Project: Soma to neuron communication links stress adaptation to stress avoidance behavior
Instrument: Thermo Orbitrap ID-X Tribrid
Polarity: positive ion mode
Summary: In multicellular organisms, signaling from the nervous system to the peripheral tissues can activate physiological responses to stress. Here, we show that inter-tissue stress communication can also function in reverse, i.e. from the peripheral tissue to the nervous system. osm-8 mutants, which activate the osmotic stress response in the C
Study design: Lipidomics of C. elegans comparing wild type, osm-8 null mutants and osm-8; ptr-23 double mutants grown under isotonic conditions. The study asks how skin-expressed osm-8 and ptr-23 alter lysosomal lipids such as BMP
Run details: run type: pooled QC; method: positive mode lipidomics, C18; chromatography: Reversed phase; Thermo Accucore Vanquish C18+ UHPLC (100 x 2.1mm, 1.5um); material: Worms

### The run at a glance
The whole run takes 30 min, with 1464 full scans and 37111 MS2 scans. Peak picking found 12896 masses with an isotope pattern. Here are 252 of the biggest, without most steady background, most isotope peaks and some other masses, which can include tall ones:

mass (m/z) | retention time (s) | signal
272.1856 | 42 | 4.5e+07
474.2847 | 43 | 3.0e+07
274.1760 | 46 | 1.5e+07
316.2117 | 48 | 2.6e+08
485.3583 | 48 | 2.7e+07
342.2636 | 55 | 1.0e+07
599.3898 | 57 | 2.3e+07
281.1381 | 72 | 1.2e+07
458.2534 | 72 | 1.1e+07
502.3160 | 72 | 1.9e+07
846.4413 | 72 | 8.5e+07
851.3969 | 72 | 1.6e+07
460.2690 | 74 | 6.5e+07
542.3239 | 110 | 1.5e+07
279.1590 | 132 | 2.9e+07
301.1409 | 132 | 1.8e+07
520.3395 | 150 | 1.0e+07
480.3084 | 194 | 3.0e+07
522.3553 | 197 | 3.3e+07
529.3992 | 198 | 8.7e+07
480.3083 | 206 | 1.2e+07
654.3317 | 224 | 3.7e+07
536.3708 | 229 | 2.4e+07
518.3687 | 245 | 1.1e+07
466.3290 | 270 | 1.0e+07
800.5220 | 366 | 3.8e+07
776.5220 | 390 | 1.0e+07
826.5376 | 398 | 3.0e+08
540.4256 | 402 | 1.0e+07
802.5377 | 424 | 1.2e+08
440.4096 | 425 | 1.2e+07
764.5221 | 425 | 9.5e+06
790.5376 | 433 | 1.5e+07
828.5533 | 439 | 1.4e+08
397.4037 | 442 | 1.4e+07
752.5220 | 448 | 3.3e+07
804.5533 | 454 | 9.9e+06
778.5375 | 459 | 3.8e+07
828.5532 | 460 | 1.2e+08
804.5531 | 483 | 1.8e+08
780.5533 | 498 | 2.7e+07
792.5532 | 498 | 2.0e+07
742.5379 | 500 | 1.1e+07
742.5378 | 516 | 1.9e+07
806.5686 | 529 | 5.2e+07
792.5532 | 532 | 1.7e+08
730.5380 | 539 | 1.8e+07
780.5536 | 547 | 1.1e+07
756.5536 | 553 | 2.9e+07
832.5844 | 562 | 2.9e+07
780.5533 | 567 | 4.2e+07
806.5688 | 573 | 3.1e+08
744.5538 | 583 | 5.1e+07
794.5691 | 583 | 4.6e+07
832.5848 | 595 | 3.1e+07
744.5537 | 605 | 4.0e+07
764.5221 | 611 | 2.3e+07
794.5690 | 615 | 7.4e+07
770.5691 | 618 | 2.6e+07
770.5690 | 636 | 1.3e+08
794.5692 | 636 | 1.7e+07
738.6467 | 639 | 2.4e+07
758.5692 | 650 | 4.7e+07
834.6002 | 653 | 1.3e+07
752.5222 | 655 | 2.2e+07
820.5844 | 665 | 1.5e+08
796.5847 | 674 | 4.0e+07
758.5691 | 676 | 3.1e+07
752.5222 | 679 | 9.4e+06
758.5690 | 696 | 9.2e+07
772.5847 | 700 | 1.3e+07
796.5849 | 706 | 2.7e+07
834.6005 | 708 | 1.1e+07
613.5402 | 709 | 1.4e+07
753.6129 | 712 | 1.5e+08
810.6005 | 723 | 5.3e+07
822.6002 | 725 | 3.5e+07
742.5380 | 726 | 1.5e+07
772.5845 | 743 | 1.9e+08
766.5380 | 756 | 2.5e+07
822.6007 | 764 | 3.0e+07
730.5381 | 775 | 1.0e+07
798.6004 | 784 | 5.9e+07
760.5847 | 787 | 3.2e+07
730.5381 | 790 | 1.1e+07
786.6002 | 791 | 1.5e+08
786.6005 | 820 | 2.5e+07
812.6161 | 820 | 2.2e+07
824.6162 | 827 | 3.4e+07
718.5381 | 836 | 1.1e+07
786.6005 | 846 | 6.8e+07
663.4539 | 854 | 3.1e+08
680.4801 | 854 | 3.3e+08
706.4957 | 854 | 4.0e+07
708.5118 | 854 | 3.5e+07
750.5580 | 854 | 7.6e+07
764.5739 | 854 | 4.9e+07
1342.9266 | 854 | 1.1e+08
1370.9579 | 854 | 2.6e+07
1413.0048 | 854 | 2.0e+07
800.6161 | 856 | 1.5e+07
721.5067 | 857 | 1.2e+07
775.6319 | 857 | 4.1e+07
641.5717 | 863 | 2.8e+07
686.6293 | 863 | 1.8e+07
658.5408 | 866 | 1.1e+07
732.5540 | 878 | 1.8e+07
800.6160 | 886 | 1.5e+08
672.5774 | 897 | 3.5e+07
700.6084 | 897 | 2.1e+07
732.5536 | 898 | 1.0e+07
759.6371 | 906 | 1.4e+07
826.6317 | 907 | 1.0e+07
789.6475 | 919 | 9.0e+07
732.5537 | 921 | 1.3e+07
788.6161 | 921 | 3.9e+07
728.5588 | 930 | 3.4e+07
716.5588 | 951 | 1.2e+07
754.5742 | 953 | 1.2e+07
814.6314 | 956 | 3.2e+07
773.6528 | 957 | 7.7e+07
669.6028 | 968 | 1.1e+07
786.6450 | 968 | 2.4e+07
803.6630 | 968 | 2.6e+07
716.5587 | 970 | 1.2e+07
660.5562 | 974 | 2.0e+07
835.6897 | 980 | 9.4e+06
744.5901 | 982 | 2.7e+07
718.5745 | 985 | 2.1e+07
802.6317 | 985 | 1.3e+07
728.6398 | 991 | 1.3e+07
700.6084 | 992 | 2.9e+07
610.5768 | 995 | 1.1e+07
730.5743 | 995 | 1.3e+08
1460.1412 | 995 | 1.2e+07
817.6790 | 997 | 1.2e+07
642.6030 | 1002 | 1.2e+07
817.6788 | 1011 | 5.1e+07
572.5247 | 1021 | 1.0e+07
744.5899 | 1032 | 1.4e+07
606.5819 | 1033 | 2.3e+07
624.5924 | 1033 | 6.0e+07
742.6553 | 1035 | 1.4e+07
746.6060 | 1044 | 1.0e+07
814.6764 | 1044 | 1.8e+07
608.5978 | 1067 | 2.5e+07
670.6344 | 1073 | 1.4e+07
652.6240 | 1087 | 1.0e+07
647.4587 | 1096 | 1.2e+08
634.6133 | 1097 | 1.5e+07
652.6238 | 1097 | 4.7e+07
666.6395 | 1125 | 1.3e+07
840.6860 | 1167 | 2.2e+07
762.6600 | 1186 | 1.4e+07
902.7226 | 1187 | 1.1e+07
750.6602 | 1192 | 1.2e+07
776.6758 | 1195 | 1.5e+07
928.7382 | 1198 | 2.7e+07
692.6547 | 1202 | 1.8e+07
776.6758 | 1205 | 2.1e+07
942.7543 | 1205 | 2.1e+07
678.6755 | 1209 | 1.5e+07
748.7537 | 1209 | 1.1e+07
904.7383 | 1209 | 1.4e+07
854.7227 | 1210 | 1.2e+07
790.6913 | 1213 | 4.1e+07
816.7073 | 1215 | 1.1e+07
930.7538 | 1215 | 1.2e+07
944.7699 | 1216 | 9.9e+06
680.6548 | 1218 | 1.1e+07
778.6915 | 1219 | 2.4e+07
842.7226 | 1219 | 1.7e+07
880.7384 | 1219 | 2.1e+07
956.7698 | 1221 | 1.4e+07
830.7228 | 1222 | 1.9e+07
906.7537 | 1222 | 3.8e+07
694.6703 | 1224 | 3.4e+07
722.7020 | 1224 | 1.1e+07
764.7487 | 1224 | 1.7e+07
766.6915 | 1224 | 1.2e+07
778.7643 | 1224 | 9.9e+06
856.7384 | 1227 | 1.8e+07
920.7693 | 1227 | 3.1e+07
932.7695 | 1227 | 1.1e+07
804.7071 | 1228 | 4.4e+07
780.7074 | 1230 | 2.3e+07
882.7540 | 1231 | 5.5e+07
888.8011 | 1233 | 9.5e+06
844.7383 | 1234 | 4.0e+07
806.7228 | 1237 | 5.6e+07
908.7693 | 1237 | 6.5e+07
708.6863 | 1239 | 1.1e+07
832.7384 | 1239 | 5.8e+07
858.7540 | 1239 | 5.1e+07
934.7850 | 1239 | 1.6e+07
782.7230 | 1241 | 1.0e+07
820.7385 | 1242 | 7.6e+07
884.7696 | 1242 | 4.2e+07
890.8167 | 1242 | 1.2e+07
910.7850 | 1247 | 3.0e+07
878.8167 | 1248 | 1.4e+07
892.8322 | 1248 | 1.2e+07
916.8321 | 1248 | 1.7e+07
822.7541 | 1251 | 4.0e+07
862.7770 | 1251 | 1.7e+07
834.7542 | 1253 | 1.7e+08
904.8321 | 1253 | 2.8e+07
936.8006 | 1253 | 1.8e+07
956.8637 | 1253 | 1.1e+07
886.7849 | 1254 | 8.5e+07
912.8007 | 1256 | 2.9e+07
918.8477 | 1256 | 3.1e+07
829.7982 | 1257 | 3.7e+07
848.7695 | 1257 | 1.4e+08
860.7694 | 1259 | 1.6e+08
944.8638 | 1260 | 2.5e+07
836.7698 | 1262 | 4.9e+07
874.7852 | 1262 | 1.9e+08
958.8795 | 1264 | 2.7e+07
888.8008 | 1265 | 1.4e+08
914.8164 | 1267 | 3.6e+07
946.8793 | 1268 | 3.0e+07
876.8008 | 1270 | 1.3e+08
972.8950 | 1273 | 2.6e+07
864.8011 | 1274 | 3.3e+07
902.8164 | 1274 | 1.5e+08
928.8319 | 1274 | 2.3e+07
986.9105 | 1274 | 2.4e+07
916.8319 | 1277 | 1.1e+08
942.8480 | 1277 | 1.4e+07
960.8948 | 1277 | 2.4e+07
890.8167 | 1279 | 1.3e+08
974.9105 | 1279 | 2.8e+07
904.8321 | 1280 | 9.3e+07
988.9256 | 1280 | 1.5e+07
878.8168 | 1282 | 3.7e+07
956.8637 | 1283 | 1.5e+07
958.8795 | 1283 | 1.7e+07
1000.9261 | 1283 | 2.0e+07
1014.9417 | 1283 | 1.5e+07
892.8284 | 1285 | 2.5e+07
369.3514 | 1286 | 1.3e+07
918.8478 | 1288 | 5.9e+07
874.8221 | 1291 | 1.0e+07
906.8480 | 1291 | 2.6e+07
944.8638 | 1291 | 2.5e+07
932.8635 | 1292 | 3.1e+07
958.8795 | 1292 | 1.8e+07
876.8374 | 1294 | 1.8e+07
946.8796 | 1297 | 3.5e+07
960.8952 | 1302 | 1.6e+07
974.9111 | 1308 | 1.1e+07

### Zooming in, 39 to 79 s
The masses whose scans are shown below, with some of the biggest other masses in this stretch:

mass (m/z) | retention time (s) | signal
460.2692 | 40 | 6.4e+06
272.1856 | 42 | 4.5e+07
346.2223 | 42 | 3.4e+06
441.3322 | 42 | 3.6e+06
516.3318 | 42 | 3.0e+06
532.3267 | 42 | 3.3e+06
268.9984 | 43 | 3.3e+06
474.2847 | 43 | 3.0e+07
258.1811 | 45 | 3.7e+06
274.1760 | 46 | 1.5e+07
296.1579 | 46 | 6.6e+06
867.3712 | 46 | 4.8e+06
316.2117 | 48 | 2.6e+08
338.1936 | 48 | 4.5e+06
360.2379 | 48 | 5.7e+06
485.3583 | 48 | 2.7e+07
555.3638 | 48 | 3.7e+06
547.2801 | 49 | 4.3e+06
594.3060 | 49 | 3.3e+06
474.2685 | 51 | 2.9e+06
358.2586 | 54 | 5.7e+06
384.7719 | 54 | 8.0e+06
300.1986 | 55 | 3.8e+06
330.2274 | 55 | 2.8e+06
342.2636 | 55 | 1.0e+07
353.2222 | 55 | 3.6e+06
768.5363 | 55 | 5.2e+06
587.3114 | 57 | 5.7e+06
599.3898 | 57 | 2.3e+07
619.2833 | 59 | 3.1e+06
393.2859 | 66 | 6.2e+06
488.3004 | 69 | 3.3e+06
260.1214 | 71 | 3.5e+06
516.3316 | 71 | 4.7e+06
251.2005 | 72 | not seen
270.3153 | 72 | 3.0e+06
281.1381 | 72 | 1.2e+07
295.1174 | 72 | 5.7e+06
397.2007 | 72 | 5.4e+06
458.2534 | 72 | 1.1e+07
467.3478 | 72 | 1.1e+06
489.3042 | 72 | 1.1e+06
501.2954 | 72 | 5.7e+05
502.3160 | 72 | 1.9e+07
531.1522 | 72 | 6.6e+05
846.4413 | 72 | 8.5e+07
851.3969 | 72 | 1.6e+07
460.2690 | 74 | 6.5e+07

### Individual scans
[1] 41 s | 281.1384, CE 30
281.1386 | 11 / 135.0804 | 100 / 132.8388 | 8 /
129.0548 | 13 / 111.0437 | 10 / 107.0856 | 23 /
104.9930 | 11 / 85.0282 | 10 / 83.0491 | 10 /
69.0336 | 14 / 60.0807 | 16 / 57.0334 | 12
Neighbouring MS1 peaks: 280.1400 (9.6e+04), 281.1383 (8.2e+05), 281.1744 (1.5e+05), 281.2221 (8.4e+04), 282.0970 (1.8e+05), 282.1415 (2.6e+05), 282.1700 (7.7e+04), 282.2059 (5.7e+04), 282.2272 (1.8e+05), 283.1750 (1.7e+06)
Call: Ion formula C15H21O5+; adduct and structure open.
Candidates for C15H22O6 [M+H-H2O]+, with the chance of each: Cc1ccc(C2OC(CO)C(O)C(C(O)CO)O2)cc1C (0.27); Cc1ccc(C2OCC(O)C(C(O)C(O)CO)O2)cc1C (0.09); Cc1ccc(C2OCC(O)C(C(O)C(O)CO)O2)c(C)c1 (0.07); not listed (0.57)

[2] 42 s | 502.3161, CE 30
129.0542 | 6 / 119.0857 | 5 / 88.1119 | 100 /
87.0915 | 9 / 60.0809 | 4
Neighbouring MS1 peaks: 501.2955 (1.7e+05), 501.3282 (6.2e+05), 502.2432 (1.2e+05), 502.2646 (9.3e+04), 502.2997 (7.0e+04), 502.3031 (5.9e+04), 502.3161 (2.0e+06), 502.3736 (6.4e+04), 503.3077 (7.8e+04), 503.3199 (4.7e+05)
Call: Small ions: 129.0542 C6H9O3+, 88.1119 C5H14N+, 87.0915 C4H11N2+. Formula: undetermined. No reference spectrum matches.

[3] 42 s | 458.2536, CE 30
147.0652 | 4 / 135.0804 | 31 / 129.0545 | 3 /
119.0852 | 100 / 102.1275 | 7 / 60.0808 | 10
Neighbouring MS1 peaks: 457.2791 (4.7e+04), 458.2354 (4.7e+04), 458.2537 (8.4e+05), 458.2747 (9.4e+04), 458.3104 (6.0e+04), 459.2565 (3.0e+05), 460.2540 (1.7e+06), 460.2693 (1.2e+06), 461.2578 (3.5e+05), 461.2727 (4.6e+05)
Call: Small ions: 135.0804 C9H11O+, 119.0852 C9H11+, 102.1275 C6H16N+, 60.0808 C3H10N+. Formula candidates: C26H36NO6+ 0.84. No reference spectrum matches.

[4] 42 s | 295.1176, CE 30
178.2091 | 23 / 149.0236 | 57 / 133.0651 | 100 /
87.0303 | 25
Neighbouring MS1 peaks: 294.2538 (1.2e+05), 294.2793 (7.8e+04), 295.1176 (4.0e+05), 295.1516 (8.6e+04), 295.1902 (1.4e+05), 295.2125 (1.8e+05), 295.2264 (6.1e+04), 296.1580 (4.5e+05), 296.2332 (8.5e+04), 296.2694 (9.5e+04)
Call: Losses from the precursor: C6H10O5 to 133.0651. Ion formula probably C15H19O6+. The spectrum may be mixed.

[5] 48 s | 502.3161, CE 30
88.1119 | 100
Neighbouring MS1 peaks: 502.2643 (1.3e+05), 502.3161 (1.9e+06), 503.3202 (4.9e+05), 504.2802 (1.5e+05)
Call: Precursor ion composition C29H44NO6+; no structure assigned.

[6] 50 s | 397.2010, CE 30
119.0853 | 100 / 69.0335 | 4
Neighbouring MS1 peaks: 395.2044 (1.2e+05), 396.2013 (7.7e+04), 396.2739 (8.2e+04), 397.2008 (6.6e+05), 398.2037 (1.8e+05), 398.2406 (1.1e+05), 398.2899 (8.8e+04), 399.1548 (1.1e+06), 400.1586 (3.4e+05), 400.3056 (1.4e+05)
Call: Ion formula C24H29O5+; adduct and structure open.
Candidates for C24H30O6 [M+H-H2O]+, with the chance of each: Dimethyldibenzylidene sorbitol, Cc1ccc(C2OC3COC(c4ccc(C)c(C)c4)OC3C(C(O)CO)O2)cc1C (0.21); Cc1ccc(C)c(C2OC3COC(c4cc(C)ccc4C)OC3C(C(O)CO)O2)c1 (0.07); not listed (0.72)

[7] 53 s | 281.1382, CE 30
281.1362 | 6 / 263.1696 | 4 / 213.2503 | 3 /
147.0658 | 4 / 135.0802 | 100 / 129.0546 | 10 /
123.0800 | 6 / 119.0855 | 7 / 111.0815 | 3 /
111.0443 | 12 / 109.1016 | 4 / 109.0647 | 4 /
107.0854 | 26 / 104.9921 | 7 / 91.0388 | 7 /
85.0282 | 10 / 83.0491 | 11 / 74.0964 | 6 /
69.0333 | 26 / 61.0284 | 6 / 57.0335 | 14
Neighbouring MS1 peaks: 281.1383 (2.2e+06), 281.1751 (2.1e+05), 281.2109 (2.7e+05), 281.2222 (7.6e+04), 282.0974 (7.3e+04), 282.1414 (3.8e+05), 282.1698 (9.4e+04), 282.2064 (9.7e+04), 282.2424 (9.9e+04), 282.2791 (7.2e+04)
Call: Ion formula C15H21O5+; adduct and structure open.
Candidates for C15H22O6 [M+H-H2O]+, with the chance of each: Cc1ccc(C2OC(CO)C(O)C(C(O)CO)O2)cc1C (0.27); Cc1ccc(C2OCC(O)C(C(O)C(O)CO)O2)cc1C (0.09); Cc1ccc(C2OCC(O)C(C(O)C(O)CO)O2)c(C)c1 (0.07); not listed (0.57)

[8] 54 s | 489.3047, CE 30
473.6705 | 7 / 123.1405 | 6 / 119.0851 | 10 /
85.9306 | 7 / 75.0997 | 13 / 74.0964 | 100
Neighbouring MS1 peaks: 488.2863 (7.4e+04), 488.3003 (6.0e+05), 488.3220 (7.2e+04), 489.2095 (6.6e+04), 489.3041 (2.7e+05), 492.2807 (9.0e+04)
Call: Ion formula probably C28H42NO6+. What was isolated is the M+1 isotope of that ion.

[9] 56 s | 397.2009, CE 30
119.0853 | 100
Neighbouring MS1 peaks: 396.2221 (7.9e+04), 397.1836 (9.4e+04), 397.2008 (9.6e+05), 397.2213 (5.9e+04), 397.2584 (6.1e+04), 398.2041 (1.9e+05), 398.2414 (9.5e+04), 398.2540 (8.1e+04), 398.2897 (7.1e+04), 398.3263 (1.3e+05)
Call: Ion formula probably C24H29O5+.

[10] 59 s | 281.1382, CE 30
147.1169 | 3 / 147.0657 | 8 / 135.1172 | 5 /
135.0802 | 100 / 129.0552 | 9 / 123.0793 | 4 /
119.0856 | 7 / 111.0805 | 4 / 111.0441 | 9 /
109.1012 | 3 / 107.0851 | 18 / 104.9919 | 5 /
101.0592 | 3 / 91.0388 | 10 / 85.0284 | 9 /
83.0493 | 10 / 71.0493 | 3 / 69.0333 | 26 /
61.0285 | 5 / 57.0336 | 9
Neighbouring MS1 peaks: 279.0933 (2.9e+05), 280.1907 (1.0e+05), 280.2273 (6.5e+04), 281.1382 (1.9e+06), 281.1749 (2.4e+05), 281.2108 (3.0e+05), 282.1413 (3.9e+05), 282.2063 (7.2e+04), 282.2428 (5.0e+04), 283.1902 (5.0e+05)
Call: Peaks explained: 135.0802 C9H11O+, 69.0333 C4H5O+. Ion formula C15H21O5+; adduct and structure open.
Candidates for C15H22O6 [M+H-H2O]+, with the chance of each: Cc1ccc(C2OC(CO)C(O)C(C(O)CO)O2)cc1C (0.27); Cc1ccc(C2OCC(O)C(C(O)C(O)CO)O2)cc1C (0.09); Cc1ccc(C2OCC(O)C(C(O)C(O)CO)O2)c(C)c1 (0.07); not listed (0.57)

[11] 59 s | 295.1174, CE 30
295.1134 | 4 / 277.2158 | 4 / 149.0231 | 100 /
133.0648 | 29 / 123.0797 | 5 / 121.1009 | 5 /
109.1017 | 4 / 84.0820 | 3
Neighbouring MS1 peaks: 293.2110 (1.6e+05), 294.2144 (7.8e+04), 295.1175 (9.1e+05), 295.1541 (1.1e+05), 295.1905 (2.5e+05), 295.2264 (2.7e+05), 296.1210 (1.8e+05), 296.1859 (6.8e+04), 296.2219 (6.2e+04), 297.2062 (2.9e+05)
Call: Ion formula probably C15H19O6+.

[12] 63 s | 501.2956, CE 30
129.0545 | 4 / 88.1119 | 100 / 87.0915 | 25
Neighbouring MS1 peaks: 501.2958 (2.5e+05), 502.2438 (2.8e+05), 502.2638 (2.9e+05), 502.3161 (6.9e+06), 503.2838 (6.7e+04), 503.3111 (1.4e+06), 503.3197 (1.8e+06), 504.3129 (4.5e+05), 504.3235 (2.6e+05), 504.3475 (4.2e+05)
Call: Small ions: 88.1119 C5H14N+, 87.0915 C4H11N2+. Formula candidates: C28H41N2O6+ 0.77. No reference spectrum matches.

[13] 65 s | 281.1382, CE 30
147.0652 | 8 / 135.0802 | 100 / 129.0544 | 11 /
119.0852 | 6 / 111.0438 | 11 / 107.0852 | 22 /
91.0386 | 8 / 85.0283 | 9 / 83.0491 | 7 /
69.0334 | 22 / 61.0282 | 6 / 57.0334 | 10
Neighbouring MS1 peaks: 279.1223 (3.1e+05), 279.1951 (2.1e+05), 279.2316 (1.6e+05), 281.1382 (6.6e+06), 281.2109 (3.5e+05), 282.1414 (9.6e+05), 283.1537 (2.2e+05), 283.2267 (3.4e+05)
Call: Assigned ions: 135.0802 C9H11O+, 129.0544 C6H9O3+, 111.0438 C6H7O2+, 107.0852 C8H11+, 69.0334 C4H5O+, 57.0334 C3H5O+. Ion formula C15H21O5+; adduct and structure open.
Candidates for C15H22O6 [M+H-H2O]+, with the chance of each: Cc1ccc(C2OC(CO)C(O)C(C(O)CO)O2)cc1C (0.27); Cc1ccc(C2OCC(O)C(C(O)C(O)CO)O2)cc1C (0.09); Cc1ccc(C2OCC(O)C(C(O)C(O)CO)O2)c(C)c1 (0.07); not listed (0.57)

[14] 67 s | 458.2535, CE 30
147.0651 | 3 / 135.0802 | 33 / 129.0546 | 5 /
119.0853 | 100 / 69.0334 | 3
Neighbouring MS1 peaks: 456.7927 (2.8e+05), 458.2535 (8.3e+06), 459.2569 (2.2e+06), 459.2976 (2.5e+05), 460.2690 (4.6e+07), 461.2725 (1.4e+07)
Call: Fragments: 135.0802 C9H11O+, 129.0546 C6H9O3+, 119.0853 C9H11+. Level 4: C26H36NO6+.

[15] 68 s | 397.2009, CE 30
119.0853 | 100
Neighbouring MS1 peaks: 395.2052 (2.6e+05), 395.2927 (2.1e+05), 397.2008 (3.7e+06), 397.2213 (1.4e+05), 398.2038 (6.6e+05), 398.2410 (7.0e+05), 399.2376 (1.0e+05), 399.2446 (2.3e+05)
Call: Ion formula C24H29O5+; adduct and structure open.
Candidates for C24H30O6 [M+H-H2O]+, with the chance of each: Dimethyldibenzylidene sorbitol, Cc1ccc(C2OC3COC(c4ccc(C)c(C)c4)OC3C(C(O)CO)O2)cc1C (0.21); Cc1ccc(C)c(C2OC3COC(c4cc(C)ccc4C)OC3C(C(O)CO)O2)c1 (0.07); not listed (0.72)

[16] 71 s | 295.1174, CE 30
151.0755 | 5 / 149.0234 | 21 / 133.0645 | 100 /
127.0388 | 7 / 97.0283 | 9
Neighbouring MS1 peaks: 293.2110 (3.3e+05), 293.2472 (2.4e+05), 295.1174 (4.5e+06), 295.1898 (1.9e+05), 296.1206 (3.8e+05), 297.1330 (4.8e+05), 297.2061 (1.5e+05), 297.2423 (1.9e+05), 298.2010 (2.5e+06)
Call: Ion formula C15H19O6+; adduct and structure open.

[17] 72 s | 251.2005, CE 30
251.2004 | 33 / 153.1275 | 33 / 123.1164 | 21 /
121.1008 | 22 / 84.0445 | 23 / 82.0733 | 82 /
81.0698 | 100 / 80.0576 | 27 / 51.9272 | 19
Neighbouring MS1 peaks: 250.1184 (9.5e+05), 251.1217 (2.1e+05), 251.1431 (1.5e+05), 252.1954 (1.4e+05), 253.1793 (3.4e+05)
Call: Peaks explained: 153.1275 C10H17O+, 81.0698 C6H9+. Ion formula C16H27O2+; adduct and structure open.

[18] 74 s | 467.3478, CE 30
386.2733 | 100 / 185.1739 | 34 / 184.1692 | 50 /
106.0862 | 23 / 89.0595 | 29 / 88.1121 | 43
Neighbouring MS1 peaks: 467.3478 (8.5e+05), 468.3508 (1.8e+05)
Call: Small ions: 106.0862 C4H12NO2+, 89.0595 C4H9O2+, 88.1121 C5H14N+. Formula: undetermined. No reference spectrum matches.

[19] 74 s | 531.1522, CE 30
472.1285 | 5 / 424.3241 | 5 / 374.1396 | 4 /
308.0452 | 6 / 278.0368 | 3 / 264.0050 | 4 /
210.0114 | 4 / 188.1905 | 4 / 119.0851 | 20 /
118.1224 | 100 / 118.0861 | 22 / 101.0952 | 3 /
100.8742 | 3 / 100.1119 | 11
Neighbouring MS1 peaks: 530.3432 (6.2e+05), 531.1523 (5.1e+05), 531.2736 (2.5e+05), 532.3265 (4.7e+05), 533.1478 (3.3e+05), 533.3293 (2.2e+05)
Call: Small ions: 119.0851 C9H11+, 118.1224 C6H16NO+, 118.0861 C5H12NO2+, 100.1119 C6H14N+. Formula: undetermined. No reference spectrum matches.

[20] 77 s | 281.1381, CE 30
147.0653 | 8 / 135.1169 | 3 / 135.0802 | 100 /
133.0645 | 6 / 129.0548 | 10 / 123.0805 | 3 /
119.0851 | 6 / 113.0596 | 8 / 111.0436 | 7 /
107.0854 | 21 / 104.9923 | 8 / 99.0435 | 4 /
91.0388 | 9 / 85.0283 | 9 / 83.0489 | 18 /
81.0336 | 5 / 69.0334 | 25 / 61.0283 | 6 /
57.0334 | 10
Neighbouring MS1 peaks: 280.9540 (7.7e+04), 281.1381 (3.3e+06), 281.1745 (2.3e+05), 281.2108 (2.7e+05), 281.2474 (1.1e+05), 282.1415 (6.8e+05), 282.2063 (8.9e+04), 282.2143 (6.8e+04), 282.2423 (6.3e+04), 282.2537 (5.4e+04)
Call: Fragment formulas: 135.0802 C9H11O+, 129.0548 C6H9O3+, 107.0854 C8H11+, 83.0489 C5H7O+, 69.0334 C4H5O+, 57.0334 C3H5O+. Ion formula C15H21O5+; adduct and structure open.
Candidates for C15H22O6 [M+H-H2O]+, with the chance of each: Cc1ccc(C2OC(CO)C(O)C(C(O)CO)O2)cc1C (0.27); Cc1ccc(C2OCC(O)C(C(O)C(O)CO)O2)cc1C (0.09); Cc1ccc(C2OCC(O)C(C(O)C(O)CO)O2)c(C)c1 (0.07); not listed (0.57)

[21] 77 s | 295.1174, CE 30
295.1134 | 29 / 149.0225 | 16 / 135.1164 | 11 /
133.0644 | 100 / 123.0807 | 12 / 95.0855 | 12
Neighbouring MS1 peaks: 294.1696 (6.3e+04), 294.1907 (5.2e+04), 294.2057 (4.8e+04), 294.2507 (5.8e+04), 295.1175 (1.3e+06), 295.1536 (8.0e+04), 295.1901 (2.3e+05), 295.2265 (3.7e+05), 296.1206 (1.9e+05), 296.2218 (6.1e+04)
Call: Ion formula C15H19O6+; adduct and structure open.

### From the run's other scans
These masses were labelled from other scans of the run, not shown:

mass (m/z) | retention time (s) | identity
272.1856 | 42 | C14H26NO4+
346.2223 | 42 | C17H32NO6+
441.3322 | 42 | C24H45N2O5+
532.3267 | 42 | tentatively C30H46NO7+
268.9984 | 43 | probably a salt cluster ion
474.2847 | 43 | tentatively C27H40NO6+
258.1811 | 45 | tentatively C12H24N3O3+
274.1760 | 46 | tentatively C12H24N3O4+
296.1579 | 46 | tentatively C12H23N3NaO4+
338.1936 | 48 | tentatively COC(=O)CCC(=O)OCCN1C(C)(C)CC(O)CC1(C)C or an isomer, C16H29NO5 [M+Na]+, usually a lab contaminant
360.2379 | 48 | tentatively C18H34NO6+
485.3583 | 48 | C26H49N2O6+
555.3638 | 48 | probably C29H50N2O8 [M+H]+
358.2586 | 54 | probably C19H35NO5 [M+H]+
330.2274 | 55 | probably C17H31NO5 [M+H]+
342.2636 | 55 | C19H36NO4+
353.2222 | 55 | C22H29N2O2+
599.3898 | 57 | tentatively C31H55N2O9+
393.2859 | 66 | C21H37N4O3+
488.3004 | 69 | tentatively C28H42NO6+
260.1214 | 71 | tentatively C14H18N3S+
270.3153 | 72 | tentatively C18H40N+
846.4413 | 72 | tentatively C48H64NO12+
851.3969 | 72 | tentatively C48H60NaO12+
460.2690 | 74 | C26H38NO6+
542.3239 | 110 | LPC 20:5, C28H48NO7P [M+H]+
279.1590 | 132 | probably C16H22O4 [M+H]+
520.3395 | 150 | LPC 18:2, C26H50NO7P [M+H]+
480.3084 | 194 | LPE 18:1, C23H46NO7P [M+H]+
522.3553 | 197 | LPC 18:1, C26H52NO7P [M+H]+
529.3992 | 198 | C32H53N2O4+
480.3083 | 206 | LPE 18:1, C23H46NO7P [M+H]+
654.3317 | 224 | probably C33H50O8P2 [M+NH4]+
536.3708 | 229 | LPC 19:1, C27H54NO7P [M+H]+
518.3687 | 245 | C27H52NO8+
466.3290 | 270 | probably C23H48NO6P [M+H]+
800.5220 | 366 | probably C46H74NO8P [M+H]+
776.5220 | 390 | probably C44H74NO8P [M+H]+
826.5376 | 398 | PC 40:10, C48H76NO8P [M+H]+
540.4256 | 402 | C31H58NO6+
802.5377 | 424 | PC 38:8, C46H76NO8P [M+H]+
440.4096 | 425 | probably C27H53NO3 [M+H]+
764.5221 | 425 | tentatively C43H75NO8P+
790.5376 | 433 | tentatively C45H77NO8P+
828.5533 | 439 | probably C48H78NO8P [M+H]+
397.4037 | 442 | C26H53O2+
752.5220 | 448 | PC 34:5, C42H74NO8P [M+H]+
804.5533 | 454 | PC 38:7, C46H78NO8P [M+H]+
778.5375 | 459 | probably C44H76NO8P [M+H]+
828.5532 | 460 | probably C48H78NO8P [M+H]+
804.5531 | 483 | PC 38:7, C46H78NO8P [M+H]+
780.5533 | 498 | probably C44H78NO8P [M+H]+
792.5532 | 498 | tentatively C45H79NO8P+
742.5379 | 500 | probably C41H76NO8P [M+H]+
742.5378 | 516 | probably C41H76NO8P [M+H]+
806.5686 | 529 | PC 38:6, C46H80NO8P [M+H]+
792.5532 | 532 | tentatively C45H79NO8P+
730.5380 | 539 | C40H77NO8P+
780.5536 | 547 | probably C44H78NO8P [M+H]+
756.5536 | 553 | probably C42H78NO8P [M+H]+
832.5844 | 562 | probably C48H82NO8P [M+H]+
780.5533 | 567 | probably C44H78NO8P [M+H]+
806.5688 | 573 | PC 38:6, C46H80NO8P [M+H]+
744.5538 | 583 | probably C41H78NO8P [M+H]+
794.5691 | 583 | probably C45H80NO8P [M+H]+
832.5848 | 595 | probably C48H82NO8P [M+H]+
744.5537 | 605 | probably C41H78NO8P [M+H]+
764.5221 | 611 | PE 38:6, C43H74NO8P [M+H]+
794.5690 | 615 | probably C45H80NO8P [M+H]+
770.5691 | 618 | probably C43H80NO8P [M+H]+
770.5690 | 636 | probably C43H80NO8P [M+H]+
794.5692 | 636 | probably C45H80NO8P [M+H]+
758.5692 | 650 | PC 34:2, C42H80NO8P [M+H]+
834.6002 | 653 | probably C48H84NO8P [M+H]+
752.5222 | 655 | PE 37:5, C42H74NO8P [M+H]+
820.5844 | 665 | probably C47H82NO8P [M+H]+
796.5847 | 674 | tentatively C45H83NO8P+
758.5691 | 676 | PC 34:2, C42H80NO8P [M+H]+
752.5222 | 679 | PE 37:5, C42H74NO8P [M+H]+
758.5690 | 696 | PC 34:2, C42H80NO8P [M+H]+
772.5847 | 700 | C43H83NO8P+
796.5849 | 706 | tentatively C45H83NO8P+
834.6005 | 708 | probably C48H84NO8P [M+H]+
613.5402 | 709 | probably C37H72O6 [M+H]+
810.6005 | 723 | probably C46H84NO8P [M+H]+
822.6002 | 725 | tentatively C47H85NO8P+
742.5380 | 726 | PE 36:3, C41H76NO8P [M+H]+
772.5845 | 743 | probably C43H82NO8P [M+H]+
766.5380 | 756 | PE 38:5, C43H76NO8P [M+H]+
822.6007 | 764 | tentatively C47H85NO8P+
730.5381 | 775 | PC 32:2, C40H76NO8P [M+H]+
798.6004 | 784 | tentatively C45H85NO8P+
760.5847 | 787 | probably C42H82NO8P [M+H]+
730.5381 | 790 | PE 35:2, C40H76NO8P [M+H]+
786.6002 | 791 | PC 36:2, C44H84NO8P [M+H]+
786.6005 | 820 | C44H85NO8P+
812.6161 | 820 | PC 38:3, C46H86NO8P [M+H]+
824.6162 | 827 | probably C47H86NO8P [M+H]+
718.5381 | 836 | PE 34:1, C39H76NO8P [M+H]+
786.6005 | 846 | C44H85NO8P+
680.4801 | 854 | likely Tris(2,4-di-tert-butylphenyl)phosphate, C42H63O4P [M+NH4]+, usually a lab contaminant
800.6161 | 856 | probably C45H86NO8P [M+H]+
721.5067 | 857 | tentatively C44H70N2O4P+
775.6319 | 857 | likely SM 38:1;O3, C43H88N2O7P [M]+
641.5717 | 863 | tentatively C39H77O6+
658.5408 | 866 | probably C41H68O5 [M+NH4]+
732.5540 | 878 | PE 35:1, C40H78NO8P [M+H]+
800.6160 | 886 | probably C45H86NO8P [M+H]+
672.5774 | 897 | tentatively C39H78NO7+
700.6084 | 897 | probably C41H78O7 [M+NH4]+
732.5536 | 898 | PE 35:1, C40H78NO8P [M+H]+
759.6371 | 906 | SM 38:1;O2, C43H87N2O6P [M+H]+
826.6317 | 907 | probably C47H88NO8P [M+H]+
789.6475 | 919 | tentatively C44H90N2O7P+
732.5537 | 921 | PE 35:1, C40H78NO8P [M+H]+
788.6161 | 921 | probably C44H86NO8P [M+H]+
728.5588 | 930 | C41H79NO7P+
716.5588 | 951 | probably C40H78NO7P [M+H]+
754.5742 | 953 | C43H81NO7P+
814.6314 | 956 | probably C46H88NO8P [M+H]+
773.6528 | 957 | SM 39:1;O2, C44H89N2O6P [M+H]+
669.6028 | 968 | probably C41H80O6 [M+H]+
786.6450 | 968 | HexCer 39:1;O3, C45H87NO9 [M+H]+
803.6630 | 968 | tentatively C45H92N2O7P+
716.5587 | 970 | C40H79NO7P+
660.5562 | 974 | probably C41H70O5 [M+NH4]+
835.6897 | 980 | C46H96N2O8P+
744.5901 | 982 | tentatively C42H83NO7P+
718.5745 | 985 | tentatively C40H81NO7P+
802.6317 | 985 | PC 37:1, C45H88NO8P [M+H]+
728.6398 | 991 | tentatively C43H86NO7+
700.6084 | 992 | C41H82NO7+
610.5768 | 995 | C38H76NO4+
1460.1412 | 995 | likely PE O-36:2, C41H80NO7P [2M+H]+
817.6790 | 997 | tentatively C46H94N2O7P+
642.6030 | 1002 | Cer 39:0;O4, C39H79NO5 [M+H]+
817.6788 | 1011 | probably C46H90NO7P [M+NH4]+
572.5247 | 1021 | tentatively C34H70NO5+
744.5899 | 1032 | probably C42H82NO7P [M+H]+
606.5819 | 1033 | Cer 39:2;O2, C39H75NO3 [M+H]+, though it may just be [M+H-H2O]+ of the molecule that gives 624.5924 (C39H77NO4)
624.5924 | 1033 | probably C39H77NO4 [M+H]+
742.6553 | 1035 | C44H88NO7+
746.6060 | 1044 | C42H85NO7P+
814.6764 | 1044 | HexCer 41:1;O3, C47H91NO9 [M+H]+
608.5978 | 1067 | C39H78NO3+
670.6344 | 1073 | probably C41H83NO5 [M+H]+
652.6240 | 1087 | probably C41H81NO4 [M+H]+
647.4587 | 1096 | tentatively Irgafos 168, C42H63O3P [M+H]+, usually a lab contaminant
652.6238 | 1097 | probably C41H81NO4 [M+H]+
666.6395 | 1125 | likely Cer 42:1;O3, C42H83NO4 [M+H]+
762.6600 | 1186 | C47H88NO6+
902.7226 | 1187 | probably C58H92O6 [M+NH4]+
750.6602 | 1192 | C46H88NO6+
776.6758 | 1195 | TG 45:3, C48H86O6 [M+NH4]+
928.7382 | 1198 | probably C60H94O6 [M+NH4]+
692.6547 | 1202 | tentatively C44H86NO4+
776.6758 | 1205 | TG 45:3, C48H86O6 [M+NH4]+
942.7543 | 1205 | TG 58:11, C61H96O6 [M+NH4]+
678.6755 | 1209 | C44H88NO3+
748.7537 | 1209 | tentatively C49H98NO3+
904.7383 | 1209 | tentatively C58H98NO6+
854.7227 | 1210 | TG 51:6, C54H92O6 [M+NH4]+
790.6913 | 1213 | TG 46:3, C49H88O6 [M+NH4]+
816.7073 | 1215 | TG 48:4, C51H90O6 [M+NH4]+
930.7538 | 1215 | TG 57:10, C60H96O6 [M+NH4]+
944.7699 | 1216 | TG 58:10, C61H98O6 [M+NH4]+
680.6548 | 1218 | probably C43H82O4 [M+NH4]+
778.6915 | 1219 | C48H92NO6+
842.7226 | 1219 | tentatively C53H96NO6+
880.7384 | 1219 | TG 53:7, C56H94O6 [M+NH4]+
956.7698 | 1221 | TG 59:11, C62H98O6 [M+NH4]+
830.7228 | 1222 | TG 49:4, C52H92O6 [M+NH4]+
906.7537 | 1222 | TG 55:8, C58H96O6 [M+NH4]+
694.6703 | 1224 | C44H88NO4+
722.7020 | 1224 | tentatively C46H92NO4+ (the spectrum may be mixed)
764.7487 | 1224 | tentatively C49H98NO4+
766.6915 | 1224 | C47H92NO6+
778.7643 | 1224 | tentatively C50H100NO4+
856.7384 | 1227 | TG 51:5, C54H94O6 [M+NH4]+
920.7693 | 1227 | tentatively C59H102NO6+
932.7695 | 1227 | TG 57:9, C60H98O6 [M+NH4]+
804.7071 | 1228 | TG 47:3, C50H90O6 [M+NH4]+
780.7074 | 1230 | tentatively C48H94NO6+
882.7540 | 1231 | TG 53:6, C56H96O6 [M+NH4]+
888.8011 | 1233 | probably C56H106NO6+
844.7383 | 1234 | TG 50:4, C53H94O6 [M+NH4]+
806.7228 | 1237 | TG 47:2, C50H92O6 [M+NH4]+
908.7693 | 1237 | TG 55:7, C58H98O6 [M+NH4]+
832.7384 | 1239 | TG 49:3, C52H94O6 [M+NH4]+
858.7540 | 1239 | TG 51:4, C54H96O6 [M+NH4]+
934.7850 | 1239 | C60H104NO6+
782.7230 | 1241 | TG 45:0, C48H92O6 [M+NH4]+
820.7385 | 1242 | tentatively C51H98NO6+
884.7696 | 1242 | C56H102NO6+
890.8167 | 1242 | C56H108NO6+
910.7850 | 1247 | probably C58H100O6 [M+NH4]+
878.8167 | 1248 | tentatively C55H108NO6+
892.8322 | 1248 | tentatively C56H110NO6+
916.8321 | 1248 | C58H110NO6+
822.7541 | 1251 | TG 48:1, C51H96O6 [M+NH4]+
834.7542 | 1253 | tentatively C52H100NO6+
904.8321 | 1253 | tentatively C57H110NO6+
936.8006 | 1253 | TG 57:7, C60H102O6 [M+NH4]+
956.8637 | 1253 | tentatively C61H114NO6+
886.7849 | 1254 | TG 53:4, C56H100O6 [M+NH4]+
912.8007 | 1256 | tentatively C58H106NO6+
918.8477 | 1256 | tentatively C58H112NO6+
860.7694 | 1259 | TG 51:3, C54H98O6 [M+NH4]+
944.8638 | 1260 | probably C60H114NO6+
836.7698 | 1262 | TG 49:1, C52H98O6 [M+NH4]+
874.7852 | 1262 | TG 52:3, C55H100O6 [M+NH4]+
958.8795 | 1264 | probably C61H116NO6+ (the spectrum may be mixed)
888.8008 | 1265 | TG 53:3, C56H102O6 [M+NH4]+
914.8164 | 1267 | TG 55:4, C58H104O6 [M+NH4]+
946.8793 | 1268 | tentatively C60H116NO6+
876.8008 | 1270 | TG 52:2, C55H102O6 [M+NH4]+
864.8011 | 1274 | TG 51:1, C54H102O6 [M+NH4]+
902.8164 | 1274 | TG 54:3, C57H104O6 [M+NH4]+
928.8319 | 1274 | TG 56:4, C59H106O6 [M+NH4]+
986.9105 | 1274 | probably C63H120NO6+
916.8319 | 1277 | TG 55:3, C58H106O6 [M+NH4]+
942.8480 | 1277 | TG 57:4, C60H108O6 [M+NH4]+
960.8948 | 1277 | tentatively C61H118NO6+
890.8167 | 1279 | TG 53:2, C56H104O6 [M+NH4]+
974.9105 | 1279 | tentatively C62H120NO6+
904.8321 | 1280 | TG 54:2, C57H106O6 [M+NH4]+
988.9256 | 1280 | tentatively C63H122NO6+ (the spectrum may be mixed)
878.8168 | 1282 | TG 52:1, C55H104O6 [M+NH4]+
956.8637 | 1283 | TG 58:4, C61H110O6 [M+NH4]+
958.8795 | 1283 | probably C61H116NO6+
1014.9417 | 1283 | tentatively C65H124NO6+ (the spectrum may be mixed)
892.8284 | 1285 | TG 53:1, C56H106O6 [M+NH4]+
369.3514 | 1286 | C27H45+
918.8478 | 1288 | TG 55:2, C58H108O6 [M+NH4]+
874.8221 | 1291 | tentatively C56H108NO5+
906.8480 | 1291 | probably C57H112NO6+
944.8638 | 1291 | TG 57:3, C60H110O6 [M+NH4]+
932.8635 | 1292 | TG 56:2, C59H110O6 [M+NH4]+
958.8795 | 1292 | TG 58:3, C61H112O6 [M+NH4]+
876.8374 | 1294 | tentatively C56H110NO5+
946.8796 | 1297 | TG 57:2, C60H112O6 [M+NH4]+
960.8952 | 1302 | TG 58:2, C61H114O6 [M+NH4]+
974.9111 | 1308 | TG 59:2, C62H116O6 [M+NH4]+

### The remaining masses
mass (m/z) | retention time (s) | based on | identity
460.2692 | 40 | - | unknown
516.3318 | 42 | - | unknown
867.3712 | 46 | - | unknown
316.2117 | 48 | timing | probably [M+H]+ of the molecule that gives 338.1936 (tentatively COC(=O)CCC(=O)OCCN1C(C)(C)CC(O)CC1(C)C or an isomer), usually a lab contaminant
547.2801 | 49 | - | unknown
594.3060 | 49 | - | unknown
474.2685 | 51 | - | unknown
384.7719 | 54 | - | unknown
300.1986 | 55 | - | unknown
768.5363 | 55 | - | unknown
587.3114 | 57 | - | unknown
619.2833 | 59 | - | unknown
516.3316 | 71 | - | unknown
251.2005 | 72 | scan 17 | C16H27O2+ (not in the survey scan, so doubtful)
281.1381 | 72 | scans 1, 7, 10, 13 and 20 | C15H21O5+
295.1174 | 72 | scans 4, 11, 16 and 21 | tentatively C15H19O6+ (the spectrum may be mixed)
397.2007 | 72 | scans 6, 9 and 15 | C24H29O5+
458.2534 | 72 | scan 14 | C26H36NO6+
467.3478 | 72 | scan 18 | unknown
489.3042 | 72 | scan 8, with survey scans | probably an isotope peak of 488.3004
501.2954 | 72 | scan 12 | unknown
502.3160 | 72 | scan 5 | C29H44NO6+
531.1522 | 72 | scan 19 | unknown
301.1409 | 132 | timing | probably [M+Na]+ of the molecule that gives 279.1590 (C16H22O4)
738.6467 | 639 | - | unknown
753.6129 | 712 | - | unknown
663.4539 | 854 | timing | probably [M+H]+ of the molecule that gives 680.4801 (likely Tris(2,4-di-tert-butylphenyl)phosphate), usually a lab contaminant
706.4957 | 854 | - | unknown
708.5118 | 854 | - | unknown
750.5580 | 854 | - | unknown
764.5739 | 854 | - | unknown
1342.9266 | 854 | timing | probably [2M+NH4]+ of the molecule that gives 680.4801 (likely Tris(2,4-di-tert-butylphenyl)phosphate), usually a lab contaminant
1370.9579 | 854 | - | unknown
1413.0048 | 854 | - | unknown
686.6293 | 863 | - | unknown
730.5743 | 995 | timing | probably [M+H]+ of the molecule that gives 1460.1412 (likely PE O-36:2)
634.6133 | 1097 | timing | probably [M+H-H2O]+ of the molecule that gives 652.6238 (C41H81NO4)
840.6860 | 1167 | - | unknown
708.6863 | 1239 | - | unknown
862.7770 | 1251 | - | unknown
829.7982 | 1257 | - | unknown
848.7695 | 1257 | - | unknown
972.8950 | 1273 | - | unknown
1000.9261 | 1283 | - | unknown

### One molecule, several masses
- At 48 s, 2 masses probably come from one molecule, tentatively COC(=O)CCC(=O)OCCN1C(C)(C)CC(O)CC1(C)C or an isomer (C16H29NO5), usually a lab contaminant: 338.1936 [M+Na]+ and 316.2117 [M+H]+.
- At 132 s, 2 masses probably come from one molecule, C16H22O4: 279.1590 [M+H]+ and 301.1409 [M+Na]+.
- At 854 s, 3 masses probably come from one molecule, likely Tris(2,4-di-tert-butylphenyl)phosphate (C42H63O4P), usually a lab contaminant: 680.4801 [M+NH4]+, 663.4539 [M+H]+ and 1342.9266 [2M+NH4]+.
- At 995 s, 2 masses probably come from one molecule, likely PE O-36:2 (C41H80NO7P): 1460.1412 [2M+H]+ and 730.5743 [M+H]+.
- At 1097 s, 2 masses probably come from one molecule, C41H81NO4: 652.6238 [M+H]+ and 634.6133 [M+H-H2O]+.